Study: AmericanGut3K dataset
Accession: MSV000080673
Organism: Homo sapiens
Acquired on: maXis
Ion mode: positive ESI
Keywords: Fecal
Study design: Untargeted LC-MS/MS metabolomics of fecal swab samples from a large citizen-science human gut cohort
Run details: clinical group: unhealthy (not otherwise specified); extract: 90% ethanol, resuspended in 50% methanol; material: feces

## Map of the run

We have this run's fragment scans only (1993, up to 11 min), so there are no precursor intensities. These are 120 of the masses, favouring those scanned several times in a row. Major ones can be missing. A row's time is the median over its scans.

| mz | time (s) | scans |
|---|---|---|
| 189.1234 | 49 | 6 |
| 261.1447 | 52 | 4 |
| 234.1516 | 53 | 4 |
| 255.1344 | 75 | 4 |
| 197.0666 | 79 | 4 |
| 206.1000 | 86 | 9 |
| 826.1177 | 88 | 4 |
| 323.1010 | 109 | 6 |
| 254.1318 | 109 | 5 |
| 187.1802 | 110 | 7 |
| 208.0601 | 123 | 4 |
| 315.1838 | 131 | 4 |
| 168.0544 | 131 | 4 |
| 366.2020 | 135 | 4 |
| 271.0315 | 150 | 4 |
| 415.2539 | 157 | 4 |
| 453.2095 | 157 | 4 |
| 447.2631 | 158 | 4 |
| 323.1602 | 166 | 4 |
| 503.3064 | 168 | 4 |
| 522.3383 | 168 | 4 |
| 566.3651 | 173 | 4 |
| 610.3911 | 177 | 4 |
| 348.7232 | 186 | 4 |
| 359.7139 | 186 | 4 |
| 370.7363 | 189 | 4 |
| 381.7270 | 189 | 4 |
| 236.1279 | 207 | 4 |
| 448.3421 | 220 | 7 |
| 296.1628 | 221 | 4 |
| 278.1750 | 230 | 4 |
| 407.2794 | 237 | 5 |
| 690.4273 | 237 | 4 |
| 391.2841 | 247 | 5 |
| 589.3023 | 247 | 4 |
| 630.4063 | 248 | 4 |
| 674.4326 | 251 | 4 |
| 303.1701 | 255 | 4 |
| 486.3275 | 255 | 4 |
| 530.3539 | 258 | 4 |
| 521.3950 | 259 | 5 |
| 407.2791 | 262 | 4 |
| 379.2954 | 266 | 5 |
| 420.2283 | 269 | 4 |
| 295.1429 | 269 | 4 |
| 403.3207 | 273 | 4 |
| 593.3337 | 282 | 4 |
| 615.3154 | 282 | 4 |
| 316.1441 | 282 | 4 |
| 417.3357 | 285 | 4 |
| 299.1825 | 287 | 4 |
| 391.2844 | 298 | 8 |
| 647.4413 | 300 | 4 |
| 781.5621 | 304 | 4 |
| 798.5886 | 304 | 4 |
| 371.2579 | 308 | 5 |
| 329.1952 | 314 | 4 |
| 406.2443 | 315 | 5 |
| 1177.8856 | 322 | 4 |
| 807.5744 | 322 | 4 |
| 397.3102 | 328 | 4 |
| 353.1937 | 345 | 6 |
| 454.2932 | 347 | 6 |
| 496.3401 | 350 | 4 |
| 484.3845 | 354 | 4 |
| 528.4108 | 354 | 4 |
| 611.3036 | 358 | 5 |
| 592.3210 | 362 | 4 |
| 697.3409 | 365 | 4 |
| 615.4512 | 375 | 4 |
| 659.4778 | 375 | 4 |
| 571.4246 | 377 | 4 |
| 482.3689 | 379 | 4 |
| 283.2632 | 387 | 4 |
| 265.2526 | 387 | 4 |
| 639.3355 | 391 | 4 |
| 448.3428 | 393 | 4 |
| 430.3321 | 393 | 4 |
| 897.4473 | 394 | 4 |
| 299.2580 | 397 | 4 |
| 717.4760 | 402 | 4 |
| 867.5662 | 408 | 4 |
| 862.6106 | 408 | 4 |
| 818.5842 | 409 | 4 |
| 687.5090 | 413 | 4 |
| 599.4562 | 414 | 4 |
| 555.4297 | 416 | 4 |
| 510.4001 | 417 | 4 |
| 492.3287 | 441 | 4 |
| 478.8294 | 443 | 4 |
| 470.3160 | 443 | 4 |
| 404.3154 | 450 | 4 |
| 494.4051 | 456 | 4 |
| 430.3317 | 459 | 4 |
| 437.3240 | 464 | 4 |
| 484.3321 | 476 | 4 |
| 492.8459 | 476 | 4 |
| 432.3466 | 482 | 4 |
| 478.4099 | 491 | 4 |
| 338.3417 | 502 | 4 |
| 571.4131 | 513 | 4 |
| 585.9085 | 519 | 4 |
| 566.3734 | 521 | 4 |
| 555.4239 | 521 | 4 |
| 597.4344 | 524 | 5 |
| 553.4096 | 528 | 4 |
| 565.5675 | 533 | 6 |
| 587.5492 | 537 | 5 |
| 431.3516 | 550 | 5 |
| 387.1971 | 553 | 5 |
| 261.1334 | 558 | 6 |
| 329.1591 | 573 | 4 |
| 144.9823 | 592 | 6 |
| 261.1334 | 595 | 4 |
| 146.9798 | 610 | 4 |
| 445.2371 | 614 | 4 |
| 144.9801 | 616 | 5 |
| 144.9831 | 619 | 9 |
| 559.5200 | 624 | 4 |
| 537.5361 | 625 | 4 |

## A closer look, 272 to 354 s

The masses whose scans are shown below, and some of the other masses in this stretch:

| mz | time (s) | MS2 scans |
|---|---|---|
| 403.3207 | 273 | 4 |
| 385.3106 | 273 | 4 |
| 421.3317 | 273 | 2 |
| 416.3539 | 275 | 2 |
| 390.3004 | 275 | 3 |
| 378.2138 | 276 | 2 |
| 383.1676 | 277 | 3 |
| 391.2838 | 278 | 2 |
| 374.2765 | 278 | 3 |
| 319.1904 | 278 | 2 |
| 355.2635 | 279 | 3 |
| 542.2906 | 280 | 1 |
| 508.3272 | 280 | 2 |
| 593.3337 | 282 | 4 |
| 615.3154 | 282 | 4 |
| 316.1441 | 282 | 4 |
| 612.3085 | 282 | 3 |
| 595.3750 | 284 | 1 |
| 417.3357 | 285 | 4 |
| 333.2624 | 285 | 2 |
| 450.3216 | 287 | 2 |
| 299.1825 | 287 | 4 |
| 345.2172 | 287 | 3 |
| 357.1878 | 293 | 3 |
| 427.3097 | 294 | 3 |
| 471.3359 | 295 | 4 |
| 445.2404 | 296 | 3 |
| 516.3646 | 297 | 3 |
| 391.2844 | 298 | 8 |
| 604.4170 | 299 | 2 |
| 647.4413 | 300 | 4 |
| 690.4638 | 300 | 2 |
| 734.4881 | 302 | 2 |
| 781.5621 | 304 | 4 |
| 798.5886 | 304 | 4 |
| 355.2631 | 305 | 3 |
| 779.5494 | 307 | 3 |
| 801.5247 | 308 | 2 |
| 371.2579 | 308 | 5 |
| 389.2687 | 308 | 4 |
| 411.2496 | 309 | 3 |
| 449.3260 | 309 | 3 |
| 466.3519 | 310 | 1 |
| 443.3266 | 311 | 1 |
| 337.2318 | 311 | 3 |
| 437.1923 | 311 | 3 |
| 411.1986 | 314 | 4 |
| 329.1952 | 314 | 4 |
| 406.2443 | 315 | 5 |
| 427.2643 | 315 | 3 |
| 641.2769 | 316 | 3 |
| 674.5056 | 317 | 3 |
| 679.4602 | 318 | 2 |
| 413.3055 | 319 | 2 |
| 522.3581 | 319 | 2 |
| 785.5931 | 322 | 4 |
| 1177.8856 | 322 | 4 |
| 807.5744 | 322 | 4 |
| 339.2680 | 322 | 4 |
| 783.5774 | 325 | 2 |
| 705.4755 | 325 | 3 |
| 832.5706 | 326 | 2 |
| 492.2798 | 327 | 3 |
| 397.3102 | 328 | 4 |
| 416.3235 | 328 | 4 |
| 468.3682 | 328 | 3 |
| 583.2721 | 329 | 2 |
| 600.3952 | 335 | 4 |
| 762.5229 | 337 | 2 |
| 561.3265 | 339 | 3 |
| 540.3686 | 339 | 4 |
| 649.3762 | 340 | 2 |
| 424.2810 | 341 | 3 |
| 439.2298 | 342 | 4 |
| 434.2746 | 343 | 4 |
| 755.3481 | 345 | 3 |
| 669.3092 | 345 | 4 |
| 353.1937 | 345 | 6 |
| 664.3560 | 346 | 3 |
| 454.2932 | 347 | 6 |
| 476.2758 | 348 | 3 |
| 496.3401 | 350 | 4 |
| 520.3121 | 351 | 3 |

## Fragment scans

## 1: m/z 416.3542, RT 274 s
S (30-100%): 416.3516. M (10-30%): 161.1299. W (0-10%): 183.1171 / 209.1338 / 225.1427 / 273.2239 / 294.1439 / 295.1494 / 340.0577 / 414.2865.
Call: Not annotated.

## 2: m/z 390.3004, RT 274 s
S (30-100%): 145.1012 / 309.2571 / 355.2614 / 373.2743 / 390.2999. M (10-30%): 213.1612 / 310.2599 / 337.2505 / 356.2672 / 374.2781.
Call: Tentative composition C24H40NO3+. A better scan would help confirm this.
Peak formulas, by exact mass: 145.1012 = C11H13+; 309.2571 = C23H33+; 355.2614 = C24H35O2+; 373.2743 = C24H37O3+; 390.2999 = precursor

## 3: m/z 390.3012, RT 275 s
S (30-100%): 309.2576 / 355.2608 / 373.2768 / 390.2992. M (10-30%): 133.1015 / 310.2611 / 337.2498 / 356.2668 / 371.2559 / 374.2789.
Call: Tentative composition C24H40NO3+. A better scan would help confirm this.

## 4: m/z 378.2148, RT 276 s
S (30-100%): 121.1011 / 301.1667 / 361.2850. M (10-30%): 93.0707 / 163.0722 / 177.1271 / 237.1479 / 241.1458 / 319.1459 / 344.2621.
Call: Low-mass fragments fit 121.1011 C9H13+.

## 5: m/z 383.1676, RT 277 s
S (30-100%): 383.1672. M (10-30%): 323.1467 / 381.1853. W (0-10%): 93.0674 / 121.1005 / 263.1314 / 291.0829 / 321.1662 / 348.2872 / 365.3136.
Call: Tentative composition C17H28NaO8+.

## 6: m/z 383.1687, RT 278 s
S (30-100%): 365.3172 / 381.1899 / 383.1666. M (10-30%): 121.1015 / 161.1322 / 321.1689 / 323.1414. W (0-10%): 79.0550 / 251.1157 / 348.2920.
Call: Tentative composition C17H28NaO8+. A better scan would help confirm this.

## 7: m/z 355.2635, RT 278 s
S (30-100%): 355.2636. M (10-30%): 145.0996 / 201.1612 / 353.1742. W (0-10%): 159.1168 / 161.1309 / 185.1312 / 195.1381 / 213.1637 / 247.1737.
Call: The ion is C24H35O2+. A better scan would help confirm this.

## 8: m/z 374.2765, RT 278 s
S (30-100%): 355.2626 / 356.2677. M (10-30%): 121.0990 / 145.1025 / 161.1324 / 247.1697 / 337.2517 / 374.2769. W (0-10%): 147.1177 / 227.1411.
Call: Tentative composition C24H37O3+. The selected precursor is its M+1 isotope peak.

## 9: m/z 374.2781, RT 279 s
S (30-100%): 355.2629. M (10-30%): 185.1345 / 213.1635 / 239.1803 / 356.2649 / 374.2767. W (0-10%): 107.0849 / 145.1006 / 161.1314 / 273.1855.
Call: Low-mass fragments fit 145.1006 C11H13+, 107.0849 C8H11+.

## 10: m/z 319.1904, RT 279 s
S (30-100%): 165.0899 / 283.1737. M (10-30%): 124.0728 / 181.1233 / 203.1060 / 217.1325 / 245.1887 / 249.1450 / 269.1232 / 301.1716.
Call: Tentative composition C19H27O4+.

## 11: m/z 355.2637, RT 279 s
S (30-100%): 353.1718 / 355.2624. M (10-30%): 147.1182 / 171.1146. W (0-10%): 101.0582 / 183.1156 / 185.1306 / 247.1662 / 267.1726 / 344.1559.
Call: The ion is C24H35O2+. A better scan would help confirm this.

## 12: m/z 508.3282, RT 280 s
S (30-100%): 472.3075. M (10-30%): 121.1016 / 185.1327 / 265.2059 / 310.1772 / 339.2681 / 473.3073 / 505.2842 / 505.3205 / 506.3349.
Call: Tentative composition C28H46NO7+.

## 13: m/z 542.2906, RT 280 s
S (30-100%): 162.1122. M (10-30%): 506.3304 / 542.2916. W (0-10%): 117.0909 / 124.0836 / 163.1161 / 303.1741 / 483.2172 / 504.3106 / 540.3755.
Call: Low-mass fragments fit 162.1122 C7H16NO3+, 117.0909 C6H13O2+.

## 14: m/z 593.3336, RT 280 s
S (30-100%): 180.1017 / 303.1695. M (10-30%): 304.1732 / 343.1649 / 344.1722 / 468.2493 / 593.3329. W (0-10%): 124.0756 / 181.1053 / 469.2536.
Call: Tentatively Urobilinogen, CCC1=C(C)C(Cc2[nH]c(Cc3[nH]c(CC4NC(=O)C(C)=C4CC)c(C)c3CCC(=O)O)c(CCC(=O)O)c2C)NC1=O (C33H44N4O6, [M+H]+). Likely class: Tetrapyrroles and derivatives.
Peak formulas, by exact mass: 124.0756 = C7H10NO+; 180.1017 = C10H14NO2+; 303.1695 = C17H23N2O3+; 343.1649 = C19H23N2O4+; 344.1722 = C19H24N2O4+•; 468.2493 = C26H34N3O5+; 593.3329 = precursor
Ranked candidates for C33H44N4O6 [M+H]+: Urobilinogen, CCC1=C(C)C(Cc2[nH]c(Cc3[nH]c(CC4NC(=O)C(C)=C4CC)c(C)c3CCC(=O)O)c(CCC(=O)O)c2C)NC1=O (0.65); CCC1=C(C)C(Cc2[nH]c(Cc3[nH]c(CC4NC(=O)C(CC)=C4C)c(C)c3CCC(=O)O)c(CCC(=O)O)c2C)NC1=O (0.06); none of these (0.29)

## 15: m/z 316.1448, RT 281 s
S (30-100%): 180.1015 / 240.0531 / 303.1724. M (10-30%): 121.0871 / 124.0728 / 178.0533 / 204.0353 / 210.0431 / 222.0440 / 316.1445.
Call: Tentative composition C17H19FN3O2+. A better scan would help confirm this.

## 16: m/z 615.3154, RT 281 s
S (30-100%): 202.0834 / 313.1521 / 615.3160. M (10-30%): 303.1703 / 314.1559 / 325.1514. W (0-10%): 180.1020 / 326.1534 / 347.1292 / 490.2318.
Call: Comes out with scan 14, and the two masses fit one molecule, C33H44N4O6, as [M+H]+ there and [M+Na]+ here. Tentatively Urobilinogen, CCC1=C(C)C(Cc2[nH]c(Cc3[nH]c(CC4NC(=O)C(C)=C4CC)c(C)c3CCC(=O)O)c(CCC(=O)O)c2C)NC1=O (C33H44N4O6, [M+Na]+). Likely class: Tetrapyrroles and derivatives.
Peak formulas, by exact mass: 180.1020 = C10H14NO2+; 202.0834 = C10H13NNaO2+; 303.1703 = C17H23N2O3+; 313.1521 = C16H22N2NaO3+; 615.3160 = precursor
Ranked candidates for C33H44N4O6 [M+Na]+: Urobilinogen, CCC1=C(C)C(Cc2[nH]c(Cc3[nH]c(CC4NC(=O)C(C)=C4CC)c(C)c3CCC(=O)O)c(CCC(=O)O)c2C)NC1=O (0.55); CCC1=C(C)C(Cc2[nH]c(Cc3[nH]c(CC4NC(=O)C(CC)=C4C)c(C)c3CCC(=O)O)c(CCC(=O)O)c2C)NC1=O (0.16); none of these (0.29)

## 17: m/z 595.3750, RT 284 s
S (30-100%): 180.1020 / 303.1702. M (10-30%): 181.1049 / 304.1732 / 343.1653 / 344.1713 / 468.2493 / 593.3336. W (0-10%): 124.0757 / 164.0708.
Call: Tentative composition C38H52NaO4+. Another ion of the same compound would help confirm this. Some main peaks are unassigned, so the spectrum may be mixed.

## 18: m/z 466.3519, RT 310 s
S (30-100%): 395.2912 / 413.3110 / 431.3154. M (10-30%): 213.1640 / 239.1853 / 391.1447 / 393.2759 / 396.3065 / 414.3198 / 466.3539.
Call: The ion is C27H48NO5+.

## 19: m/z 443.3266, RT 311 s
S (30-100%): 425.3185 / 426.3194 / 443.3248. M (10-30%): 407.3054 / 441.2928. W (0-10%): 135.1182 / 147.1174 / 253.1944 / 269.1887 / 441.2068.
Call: Tentative composition C27H43N2O3+.

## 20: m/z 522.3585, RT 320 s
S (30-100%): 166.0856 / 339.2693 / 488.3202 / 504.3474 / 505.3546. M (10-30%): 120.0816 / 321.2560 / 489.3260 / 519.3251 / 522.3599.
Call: The ion is C33H48NO4+. Likely class: Steroids and steroid derivatives.
Peak formulas, by exact mass: 120.0816 = C8H10N+; 166.0856 = C9H12NO2+; 321.2560 = C24H33+; 504.3474 = C33H46NO3+; 505.3546 = C33H47NO3+•; 522.3599 = precursor
Ranked candidates: CC(CCC(=O)NC(Cc1ccccc1)C(=O)O)C1CCC2C3CC=C4CC(O)CCC4(C)C3CCC12C as [M+H]+ (0.43); Phenylalanine conjugated chenodeoxycholic acid, CC(CCC(=O)NC(Cc1ccccc1)C(=O)O)C1CCC2C3C(O)CC4CC(O)CCC4(C)C3CCC12C as [M+H-H2O]+ (0.04); none of these (0.53)

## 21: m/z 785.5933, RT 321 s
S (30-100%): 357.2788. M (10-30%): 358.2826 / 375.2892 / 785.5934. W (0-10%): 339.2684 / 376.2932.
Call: The ion is C48H81O8+.
Peak formulas, by exact mass: 339.2684 = C24H35O+; 357.2788 = C24H37O2+; 375.2892 = C24H39O3+; 785.5934 = precursor

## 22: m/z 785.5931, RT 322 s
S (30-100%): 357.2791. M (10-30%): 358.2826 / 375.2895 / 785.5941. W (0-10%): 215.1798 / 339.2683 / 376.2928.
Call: The ion is C48H81O8+. Likely class: Steroids and steroid derivatives.
Peak formulas, by exact mass: 215.1798 = C16H23+; 339.2683 = C24H35O+; 357.2791 = C24H37O2+; 375.2895 = C24H39O3+; 785.5941 = precursor

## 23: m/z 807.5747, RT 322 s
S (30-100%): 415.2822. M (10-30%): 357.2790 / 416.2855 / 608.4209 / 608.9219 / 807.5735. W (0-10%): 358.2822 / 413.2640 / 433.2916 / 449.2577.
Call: The ion is C48H80NaO8+. Likely class: Steroids and steroid derivatives.
Peak formulas, by exact mass: 357.2790 = C24H37O2+; 433.2916 = C24H42NaO5+; 807.5735 = precursor

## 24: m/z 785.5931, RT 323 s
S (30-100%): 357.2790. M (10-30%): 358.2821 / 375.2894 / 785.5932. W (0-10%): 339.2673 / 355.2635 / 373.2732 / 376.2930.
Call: The ion is C48H81O8+. Likely class: Steroids and steroid derivatives.
Peak formulas, by exact mass: 339.2673 = C24H35O+; 355.2635 = C24H35O2+; 357.2790 = C24H37O2+; 373.2732 = C24H37O3+; 375.2894 = C24H39O3+; 785.5932 = precursor

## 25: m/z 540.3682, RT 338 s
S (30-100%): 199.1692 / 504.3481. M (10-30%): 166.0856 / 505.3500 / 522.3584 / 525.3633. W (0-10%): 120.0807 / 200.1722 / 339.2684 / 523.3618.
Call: The ion is C33H50NO5+. Likely class: Steroids and steroid derivatives.
Peak formulas, by exact mass: 120.0807 = C8H10N+; 166.0856 = C9H12NO2+; 199.1692 = C12H23O2+; 339.2684 = C24H35O+; 504.3481 = C33H46NO3+; 522.3584 = C33H48NO4+

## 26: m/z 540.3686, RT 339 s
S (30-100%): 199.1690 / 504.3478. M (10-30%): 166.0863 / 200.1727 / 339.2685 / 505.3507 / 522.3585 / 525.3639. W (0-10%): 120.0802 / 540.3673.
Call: The ion is C33H50NO5+. Likely class: Steroids and steroid derivatives.
Peak formulas, by exact mass: 120.0802 = C8H10N+; 166.0863 = C9H12NO2+; 199.1690 = C12H23O2+; 339.2685 = C24H35O+; 504.3478 = C33H46NO3+; 522.3585 = C33H48NO4+; 540.3673 = precursor

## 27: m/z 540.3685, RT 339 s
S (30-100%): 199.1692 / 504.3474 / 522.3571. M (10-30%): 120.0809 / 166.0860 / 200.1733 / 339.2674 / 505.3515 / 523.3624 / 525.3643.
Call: The ion is C33H50NO5+. Likely class: Steroids and steroid derivatives.
Peak formulas, by exact mass: 120.0809 = C8H10N+; 166.0860 = C9H12NO2+; 199.1692 = C12H23O2+; 339.2674 = C24H35O+; 504.3474 = C33H46NO3+; 522.3571 = C33H48NO4+

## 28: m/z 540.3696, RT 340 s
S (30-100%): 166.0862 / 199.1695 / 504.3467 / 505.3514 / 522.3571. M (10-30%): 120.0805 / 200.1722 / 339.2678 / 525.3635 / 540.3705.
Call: The ion is C33H50NO5+. Likely class: Steroids and steroid derivatives.
Peak formulas, by exact mass: 120.0805 = C8H10N+; 166.0862 = C9H12NO2+; 199.1695 = C12H23O2+; 339.2678 = C24H35O+; 504.3467 = C33H46NO3+; 522.3571 = C33H48NO4+; 540.3705 = precursor

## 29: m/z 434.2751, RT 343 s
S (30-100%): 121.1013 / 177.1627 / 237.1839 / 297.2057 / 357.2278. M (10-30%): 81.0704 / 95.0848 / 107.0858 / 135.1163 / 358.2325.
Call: C21H40NO8+; most likely C21H36O8 as [M+NH4]+. No structure assigned. Likely class: Carboxylic acids and derivatives.
Peak formulas, by exact mass: 81.0704 = C6H9+; 95.0848 = C7H11+; 107.0858 = C8H11+; 121.1013 = C9H13+; 135.1163 = C10H15+; 177.1627 = C13H21+; 237.1839 = C15H25O2+; 297.2057 = C17H29O4+; 357.2278 = C19H33O6+
Ranked candidates for C21H36O8 [M+NH4]+: [7-acetyloxy-4,4-bis(3-acetyloxypropyl)heptyl] acetate, CC(=O)OCCCC(CCCOC(C)=O)(CCCOC(C)=O)CCCOC(C)=O (0.07); [(2S,3S,4R)-2,3,4-triacetyloxytridecyl] acetate, CCCCCCCCCC(OC(C)=O)C(OC(C)=O)C(COC(C)=O)OC(C)=O (0.05); none of these (0.88)

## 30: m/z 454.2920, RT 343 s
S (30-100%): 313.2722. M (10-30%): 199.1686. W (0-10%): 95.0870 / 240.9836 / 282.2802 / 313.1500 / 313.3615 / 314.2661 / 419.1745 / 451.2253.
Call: Fragments are those of a lysophosphatidylethanolamine. Mass fits LPE 16:0, C21H44NO7P, as [M+H]+.
Peak formulas, by exact mass: 199.1686 = C12H23O2+; 313.2722 = C19H37O3+

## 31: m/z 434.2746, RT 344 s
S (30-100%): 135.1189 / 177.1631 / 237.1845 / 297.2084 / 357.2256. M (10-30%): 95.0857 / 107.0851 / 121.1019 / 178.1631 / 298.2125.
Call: The ion is C21H40NO8+. Likely class: Carboxylic acids and derivatives.
Peak formulas, by exact mass: 95.0857 = C7H11+; 107.0851 = C8H11+; 121.1019 = C9H13+; 177.1631 = C13H21+; 237.1845 = C15H25O2+; 297.2084 = C20H27NO+•; 357.2256 = C19H33O6+

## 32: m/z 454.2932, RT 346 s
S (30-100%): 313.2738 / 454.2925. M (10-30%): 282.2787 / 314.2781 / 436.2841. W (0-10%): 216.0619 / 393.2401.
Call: [M+H]+ of LPE 16:0, C21H44NO7P (rule-based lipid annotation).
Peak formulas, by exact mass: 216.0619 = C5H15NO6P+; 282.2787 = C18H36NO+; 313.2738 = C19H37O3+; 393.2401 = C19H38O6P+; 454.2925 = precursor

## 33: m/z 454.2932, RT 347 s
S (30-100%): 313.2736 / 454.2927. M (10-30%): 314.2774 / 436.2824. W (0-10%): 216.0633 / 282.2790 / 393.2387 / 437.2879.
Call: lysophosphatidylethanolamine; LPE 16:0; C21H44NO7P; [M+H]+.
Peak formulas, by exact mass: 216.0633 = C5H15NO6P+; 282.2790 = C18H36NO+; 313.2736 = C19H37O3+; 393.2387 = C19H38O6P+; 436.2824 = C21H43NO6P+; 454.2927 = precursor

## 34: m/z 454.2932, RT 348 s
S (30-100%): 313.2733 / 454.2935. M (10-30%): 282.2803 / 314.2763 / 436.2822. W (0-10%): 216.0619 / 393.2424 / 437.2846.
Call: [M+H]+ of LPE 16:0, C21H44NO7P (rule-based lipid annotation).
Peak formulas, by exact mass: 313.2733 = C19H37O3+; 436.2822 = C21H43NO6P+; 454.2935 = precursor

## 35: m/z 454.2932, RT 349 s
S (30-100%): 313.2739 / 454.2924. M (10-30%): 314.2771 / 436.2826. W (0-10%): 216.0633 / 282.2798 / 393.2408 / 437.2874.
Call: Lipid: LPE 16:0 (C21H44NO7P, [M+H]+).
Peak formulas, by exact mass: 216.0633 = C5H15NO6P+; 282.2798 = C18H36NO+; 313.2739 = C19H37O3+; 393.2408 = C19H38O6P+; 436.2826 = C21H43NO6P+; 454.2924 = precursor

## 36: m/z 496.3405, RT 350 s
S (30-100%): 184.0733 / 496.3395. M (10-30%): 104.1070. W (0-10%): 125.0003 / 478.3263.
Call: Lipid: LPC 16:0 (C24H50NO7P, [M+H]+).
Peak formulas, by exact mass: 104.1070 = C5H14NO+; 125.0003 = C2H6O4P+; 184.0733 = C5H15NO4P+; 496.3395 = precursor

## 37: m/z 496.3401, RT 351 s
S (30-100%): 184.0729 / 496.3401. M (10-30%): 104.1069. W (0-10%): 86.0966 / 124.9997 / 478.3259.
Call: lysophosphatidylcholine; LPC 16:0; C24H50NO7P; [M+H]+. Branching and the place of the chain on the backbone are not determined.
Peak formulas, by exact mass: 86.0966 = C5H12N+; 104.1069 = C5H14NO+; 124.9997 = C2H6O4P+; 184.0729 = C5H15NO4P+; 496.3401 = precursor

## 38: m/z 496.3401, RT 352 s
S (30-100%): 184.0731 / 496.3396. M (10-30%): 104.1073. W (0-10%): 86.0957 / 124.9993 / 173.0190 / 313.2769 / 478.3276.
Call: lysophosphatidylcholine; LPC 16:0; C24H50NO7P; [M+H]+.
Peak formulas, by exact mass: 86.0957 = C5H12N+; 104.1073 = C5H14NO+; 124.9993 = C2H6O4P+; 184.0731 = C5H15NO4P+; 478.3276 = C24H49NO6P+; 496.3396 = precursor

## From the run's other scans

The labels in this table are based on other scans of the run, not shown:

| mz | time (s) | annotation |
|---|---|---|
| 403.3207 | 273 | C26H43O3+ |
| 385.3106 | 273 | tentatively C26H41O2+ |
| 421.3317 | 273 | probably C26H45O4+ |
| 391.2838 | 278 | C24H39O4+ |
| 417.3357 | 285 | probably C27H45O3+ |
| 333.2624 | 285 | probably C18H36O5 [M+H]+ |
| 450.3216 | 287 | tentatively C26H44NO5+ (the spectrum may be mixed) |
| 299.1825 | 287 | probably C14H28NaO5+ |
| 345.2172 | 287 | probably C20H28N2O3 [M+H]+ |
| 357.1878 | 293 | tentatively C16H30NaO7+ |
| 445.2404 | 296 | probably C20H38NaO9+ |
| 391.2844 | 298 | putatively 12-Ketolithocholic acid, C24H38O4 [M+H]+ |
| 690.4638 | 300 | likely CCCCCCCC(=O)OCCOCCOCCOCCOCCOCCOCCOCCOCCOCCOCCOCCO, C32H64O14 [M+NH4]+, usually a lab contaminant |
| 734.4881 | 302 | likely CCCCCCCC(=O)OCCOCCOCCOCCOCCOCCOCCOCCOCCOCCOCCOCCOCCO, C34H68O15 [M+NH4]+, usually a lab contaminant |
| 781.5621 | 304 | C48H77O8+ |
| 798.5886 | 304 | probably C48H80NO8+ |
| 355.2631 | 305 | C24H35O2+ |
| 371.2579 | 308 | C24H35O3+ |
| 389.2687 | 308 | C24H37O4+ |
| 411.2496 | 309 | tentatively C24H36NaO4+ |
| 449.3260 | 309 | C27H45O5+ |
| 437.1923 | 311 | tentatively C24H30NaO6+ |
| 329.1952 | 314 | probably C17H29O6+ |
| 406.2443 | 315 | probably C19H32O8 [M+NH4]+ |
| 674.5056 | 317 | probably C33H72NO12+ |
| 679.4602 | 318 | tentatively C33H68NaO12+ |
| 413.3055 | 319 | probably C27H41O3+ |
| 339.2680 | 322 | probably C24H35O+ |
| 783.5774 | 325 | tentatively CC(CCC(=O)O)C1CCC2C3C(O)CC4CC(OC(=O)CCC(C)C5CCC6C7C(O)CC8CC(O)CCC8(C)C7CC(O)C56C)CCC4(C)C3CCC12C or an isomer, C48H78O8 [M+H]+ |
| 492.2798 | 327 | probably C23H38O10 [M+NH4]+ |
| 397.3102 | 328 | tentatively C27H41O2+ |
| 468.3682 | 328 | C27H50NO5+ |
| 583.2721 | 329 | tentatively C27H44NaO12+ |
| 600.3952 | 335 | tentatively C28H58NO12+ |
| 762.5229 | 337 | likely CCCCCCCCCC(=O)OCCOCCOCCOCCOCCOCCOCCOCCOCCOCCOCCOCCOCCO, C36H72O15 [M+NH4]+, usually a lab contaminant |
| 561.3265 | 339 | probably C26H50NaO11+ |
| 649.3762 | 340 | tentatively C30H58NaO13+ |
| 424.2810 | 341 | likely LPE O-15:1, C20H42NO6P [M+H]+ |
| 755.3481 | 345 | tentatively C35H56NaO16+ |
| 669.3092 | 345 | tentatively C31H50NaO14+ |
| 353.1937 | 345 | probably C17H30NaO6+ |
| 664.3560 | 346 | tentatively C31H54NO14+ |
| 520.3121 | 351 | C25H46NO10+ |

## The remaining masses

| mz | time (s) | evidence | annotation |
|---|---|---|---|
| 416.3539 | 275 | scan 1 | not assigned |
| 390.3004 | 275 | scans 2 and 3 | tentatively C24H40NO3+ |
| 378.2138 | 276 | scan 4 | not assigned |
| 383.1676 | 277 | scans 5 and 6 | tentatively C17H28NaO8+ |
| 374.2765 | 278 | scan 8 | perhaps an isotope peak of C24H37O3+ |
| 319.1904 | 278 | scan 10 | tentatively C19H27O4+ |
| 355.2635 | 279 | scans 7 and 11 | probably C24H35O2+ |
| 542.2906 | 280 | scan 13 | not assigned |
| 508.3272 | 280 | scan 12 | tentatively C28H46NO7+ |
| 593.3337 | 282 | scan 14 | tentatively Urobilinogen, C33H44N4O6 [M+H]+ |
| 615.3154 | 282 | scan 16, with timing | probably [M+Na]+ of the molecule that gives 593.3337 (tentatively Urobilinogen) |
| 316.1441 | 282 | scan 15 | tentatively C17H19FN3O2+ |
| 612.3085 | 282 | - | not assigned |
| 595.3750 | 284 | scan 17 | tentatively C38H52NaO4+ (the spectrum may be mixed) |
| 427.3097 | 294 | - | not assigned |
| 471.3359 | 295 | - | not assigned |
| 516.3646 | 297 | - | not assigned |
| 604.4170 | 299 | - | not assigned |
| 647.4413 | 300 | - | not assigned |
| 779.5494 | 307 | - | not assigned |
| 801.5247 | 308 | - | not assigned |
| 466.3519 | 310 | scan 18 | probably C27H48NO5+ |
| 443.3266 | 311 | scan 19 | tentatively C27H43N2O3+ |
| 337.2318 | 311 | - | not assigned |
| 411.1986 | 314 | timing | probably [M+Na]+ of the molecule that gives 406.2443 (C19H32O8) |
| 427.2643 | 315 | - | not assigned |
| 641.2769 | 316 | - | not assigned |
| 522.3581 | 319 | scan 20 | C33H48NO4+ |
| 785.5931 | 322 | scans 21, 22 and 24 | C48H81O8+ |
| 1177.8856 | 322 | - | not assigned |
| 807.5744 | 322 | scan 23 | C48H80NaO8+ |
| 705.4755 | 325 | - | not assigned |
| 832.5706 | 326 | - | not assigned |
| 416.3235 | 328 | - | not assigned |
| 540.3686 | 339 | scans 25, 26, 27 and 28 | C33H50NO5+ |
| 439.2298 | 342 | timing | probably [M+Na]+ of the molecule that gives 434.2746 (C21H36O8) |
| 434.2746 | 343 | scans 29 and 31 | probably C21H36O8 [M+NH4]+ |
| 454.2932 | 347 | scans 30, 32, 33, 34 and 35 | LPE 16:0, C21H44NO7P [M+H]+ |
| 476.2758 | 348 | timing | probably [M+Na]+ of the molecule that gives 454.2932 (LPE 16:0) |
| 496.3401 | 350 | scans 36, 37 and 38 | LPC 16:0, C24H50NO7P [M+H]+ |

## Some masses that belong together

- At 282 s, 2 masses probably come from one molecule, tentatively Urobilinogen (C33H44N4O6): 593.3337 [M+H]+ and 615.3154 [M+Na]+.
- At 315 s, 2 masses probably come from one molecule, C19H32O8: 406.2443 [M+NH4]+ and 411.1986 [M+Na]+.
- At 343 s, 2 masses probably come from one molecule, C21H36O8: 434.2746 [M+NH4]+ and 439.2298 [M+Na]+.
- At 347 s, 2 masses probably come from one molecule, LPE 16:0 (C21H44NO7P): 454.2932 [M+H]+ and 476.2758 [M+Na]+.